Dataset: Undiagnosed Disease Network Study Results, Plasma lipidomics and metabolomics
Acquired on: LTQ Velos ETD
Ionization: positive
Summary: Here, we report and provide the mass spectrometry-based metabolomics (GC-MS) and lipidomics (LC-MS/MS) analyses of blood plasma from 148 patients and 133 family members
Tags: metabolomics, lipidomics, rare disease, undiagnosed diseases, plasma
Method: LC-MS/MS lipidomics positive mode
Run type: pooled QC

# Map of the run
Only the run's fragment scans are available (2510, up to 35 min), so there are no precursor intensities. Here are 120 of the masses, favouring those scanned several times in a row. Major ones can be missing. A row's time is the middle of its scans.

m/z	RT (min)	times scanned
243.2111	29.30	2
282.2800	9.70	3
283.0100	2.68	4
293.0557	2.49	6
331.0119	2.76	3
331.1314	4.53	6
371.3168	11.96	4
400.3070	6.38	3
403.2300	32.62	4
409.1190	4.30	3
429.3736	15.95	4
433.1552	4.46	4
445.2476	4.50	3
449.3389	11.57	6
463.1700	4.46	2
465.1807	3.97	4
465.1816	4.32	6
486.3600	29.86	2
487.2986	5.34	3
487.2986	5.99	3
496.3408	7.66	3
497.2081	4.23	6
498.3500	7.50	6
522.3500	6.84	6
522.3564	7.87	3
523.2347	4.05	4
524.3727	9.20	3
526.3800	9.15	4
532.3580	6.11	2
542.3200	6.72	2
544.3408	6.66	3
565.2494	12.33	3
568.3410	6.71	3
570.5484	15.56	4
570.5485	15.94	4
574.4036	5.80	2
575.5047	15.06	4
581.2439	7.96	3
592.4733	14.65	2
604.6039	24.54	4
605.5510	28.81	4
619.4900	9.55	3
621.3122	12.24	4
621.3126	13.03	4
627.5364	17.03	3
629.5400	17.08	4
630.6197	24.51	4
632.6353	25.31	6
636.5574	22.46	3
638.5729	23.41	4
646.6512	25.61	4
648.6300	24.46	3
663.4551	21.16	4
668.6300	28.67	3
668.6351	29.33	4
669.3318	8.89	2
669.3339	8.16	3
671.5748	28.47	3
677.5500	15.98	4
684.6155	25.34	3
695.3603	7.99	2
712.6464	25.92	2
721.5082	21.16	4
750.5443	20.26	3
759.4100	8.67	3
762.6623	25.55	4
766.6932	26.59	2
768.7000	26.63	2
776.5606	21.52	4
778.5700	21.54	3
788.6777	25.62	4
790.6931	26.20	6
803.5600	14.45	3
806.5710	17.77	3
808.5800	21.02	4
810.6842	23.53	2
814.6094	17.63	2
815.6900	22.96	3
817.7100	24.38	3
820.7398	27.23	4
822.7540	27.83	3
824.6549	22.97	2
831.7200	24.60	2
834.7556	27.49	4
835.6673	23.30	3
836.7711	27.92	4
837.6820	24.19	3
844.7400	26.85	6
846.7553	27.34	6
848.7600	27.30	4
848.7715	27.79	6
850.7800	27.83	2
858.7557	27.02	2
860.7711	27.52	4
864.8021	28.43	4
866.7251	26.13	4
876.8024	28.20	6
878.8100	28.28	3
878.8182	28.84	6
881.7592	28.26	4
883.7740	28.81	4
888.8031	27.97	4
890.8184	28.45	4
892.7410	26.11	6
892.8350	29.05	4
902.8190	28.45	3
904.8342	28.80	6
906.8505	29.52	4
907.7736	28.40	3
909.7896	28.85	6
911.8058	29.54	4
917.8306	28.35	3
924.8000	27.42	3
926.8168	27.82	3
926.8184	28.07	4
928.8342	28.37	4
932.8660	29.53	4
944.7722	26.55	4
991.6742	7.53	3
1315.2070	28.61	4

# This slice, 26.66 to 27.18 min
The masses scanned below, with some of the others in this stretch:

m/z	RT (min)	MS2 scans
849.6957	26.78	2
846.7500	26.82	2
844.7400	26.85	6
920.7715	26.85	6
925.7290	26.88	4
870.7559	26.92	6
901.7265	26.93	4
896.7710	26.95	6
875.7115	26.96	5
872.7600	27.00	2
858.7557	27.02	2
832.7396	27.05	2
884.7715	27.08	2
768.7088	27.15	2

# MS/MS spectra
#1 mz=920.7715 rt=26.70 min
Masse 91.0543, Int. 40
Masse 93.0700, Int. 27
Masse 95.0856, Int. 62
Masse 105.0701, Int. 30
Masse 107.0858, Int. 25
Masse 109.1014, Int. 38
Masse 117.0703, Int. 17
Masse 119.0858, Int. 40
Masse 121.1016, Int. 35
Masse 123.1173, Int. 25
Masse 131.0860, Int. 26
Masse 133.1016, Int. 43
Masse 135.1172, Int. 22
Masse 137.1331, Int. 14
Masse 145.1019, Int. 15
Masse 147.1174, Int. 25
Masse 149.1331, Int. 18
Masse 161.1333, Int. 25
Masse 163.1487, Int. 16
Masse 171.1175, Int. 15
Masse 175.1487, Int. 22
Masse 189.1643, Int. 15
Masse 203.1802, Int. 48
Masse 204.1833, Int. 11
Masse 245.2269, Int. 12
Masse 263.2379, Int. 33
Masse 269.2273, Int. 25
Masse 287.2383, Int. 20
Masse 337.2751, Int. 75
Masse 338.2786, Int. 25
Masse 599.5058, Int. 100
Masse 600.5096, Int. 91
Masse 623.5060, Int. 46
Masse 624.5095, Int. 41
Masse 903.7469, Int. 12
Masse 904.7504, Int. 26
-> Level 3: TG 56:8 | C59H98O6 | [M+NH4]+.

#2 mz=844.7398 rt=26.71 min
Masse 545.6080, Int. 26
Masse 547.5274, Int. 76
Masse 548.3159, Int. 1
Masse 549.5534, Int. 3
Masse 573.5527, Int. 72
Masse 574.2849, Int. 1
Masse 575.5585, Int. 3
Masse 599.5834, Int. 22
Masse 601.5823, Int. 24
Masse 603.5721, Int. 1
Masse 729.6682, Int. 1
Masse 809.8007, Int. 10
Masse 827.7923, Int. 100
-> Best ion formula, uncertain: C53H98NO6+. This scan alone may not settle the call.

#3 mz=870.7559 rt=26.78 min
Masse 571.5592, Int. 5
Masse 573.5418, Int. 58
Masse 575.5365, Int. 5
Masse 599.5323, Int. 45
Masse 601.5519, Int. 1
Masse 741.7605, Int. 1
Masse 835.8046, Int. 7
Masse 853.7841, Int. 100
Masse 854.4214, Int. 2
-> The ion is C55H100NO6+. This scan alone may not settle the call.

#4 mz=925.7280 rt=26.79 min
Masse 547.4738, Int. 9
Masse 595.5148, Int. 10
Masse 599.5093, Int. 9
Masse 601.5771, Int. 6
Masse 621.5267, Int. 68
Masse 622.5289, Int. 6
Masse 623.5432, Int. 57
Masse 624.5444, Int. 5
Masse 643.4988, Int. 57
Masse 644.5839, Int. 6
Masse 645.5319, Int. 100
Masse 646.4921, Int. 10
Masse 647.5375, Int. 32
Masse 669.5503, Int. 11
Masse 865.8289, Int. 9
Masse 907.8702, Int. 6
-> Appears at about the same time as scan 1, and the two masses fit one molecule, C59H98O6, as [M+NH4]+ there and [M+Na]+ here. That would make the ion C59H98NaO6+.

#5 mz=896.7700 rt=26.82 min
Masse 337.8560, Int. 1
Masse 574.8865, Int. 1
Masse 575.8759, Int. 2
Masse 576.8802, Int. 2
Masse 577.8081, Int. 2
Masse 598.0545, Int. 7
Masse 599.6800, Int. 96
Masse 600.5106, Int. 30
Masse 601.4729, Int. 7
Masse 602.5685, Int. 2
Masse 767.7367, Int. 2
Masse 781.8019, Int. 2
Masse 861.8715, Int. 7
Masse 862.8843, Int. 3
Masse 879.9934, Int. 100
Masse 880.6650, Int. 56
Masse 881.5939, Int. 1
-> Best ion formula, uncertain: C57H102NO6+. This scan alone may not settle the call. Much of the strong signal is not assigned to this ion.

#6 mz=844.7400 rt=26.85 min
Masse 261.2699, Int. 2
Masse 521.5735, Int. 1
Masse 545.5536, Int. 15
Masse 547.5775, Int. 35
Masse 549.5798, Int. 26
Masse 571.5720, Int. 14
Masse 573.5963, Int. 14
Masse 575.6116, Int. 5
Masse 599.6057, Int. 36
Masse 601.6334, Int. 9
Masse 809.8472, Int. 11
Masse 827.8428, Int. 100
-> Best ion formula, uncertain: C53H98NO6+.

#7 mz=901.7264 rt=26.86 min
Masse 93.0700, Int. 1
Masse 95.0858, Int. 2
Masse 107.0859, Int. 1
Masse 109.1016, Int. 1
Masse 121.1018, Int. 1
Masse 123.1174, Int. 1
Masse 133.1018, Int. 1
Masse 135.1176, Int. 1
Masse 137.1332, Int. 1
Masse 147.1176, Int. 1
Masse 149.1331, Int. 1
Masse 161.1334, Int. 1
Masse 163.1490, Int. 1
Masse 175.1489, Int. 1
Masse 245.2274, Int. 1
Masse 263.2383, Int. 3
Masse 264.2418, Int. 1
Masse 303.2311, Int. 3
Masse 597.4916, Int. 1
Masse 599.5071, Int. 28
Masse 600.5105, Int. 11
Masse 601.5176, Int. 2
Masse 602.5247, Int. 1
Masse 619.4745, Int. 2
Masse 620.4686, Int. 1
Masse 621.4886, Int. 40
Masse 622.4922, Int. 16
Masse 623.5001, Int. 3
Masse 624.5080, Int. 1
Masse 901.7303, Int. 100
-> Best ion formula, uncertain: C57H98NaO6+.

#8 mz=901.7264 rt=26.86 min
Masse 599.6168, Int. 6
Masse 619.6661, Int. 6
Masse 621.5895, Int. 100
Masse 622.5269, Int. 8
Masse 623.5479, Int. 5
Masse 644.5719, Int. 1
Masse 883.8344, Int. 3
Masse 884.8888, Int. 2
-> The ion is C57H98NaO6+. This scan alone may not settle the call.

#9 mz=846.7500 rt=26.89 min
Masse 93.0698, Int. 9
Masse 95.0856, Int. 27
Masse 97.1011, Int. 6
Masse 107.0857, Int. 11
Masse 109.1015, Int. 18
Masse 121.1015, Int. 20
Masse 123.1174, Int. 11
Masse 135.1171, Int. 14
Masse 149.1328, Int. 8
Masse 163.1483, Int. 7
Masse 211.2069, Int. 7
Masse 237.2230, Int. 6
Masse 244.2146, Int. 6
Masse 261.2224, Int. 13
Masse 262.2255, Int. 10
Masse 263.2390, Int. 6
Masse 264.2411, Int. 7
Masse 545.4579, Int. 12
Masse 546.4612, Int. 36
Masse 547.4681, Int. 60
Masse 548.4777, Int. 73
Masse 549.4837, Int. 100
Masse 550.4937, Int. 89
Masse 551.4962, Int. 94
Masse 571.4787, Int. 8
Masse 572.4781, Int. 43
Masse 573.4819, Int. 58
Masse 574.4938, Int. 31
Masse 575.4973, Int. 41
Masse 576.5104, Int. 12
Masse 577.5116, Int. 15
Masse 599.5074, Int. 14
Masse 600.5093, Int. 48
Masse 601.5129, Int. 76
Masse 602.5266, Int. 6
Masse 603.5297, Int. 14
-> Best ion formula, uncertain: C53H98NO6+. The selected precursor is its M+2 isotope peak.

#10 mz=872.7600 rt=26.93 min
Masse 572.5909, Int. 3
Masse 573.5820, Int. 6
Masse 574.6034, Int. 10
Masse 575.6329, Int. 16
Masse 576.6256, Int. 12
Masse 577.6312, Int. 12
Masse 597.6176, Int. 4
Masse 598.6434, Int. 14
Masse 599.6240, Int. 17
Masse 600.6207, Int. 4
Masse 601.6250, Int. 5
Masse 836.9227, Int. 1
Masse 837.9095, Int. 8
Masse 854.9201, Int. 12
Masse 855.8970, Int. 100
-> The ion is C55H100NO6+. The selected precursor is its M+2 isotope peak.

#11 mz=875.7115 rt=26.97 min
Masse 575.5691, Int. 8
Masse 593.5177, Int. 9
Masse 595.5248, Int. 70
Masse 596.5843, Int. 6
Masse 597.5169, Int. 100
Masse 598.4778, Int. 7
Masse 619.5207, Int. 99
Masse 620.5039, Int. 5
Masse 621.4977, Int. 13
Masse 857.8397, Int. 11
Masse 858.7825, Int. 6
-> The ion is C55H96NaO6+. This scan alone may not settle the call.

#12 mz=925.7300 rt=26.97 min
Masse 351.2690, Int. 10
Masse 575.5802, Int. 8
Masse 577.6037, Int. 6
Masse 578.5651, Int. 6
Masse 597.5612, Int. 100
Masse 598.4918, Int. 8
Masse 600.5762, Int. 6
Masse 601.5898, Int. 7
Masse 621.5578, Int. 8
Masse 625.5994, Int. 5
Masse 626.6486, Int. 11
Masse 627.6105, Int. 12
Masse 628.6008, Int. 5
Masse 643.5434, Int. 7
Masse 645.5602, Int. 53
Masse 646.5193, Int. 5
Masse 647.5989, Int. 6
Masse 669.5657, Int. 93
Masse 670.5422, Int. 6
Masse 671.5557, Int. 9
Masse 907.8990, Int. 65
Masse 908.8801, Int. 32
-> This mass peaks at the same time as that of scan 1, and the two masses fit one molecule, C59H98O6, as [M+NH4]+ there and [M+Na]+ here. The ion is then C59H98NaO6+.

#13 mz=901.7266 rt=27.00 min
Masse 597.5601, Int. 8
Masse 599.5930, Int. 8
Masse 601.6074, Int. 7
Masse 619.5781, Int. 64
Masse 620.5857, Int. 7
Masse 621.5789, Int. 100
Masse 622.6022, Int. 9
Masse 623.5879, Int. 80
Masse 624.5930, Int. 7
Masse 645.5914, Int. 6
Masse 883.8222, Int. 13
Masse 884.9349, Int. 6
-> Ion C57H98NaO6+, likely [M+Na]+ of C57H98O6; structure open. Likely class: Glycerolipids. This scan alone may not settle the call.

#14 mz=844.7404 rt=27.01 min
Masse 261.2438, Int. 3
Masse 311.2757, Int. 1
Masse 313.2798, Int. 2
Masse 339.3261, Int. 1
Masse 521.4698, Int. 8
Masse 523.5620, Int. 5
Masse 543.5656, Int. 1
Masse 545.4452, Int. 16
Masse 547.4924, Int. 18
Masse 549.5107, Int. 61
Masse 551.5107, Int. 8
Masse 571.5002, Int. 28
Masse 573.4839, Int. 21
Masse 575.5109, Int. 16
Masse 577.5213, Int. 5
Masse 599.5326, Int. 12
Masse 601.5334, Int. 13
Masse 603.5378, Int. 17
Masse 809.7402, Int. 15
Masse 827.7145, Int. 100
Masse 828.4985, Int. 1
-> The ion is C53H98NO6+. Likely class: Glycerolipids. This scan alone may not settle the call.

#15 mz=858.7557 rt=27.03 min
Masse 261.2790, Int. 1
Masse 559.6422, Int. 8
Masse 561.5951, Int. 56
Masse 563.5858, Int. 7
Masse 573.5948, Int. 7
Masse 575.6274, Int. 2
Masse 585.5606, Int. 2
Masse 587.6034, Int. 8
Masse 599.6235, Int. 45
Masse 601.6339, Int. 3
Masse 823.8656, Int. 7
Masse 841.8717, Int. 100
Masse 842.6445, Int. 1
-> The ion is C54H100NO6+. This scan alone may not settle the call.

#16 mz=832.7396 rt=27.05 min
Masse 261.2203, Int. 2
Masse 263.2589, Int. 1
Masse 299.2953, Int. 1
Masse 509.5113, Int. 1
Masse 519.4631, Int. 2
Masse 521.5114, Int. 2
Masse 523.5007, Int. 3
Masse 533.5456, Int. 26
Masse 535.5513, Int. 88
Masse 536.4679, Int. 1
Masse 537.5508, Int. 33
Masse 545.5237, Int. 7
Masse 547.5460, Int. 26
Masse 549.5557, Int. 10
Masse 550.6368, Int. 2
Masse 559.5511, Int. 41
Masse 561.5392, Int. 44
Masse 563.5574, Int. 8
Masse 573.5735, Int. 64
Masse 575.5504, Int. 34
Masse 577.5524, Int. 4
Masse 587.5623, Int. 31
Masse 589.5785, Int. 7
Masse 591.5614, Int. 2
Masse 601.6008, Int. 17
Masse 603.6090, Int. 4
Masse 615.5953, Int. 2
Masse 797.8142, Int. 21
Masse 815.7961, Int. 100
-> Best ion formula, uncertain: C52H98NO6+.

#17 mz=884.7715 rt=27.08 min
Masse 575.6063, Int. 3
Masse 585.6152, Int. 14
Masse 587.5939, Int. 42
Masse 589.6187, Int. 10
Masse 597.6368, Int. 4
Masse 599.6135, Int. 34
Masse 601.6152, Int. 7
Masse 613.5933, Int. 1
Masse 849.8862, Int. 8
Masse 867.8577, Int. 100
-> Best ion formula, uncertain: C56H102NO6+. Much of the strong signal is not assigned to this ion.

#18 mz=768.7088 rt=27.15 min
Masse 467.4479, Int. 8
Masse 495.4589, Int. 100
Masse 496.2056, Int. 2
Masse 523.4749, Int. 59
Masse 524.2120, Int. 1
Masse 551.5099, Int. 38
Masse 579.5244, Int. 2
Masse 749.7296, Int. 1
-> The ion is C47H94NO6+.

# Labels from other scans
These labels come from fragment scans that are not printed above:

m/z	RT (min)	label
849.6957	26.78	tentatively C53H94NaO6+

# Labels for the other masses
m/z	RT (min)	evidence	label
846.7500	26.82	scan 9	perhaps an isotope peak of C53H98NO6+
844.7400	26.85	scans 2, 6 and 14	tentatively C53H98NO6+
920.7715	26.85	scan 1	TG 56:8, C59H98O6 [M+NH4]+
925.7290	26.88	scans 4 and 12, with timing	probably [M+Na]+ of the molecule that gives 920.7715 (TG 56:8)
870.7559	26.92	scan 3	probably C55H100NO6+
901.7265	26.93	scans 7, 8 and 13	probably C57H98O6 [M+Na]+
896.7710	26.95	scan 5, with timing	probably [M+NH4]+ of the molecule that gives 901.7265 (C57H98O6)
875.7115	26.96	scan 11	probably C55H96NaO6+
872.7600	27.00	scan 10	perhaps an isotope peak of C55H100NO6+
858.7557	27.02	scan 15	probably C54H100NO6+
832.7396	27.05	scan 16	tentatively C52H98NO6+
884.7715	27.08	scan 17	tentatively C56H102NO6+ (the spectrum may be mixed)
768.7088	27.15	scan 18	probably C47H94NO6+

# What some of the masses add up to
- At 26.85 min, 2 masses probably come from one molecule, TG 56:8 (C59H98O6): 920.7715 [M+NH4]+ and 925.7290 [M+Na]+.
- At 26.93 min, 2 masses probably come from one molecule, C57H98O6: 901.7265 [M+Na]+ and 896.7710 [M+NH4]+.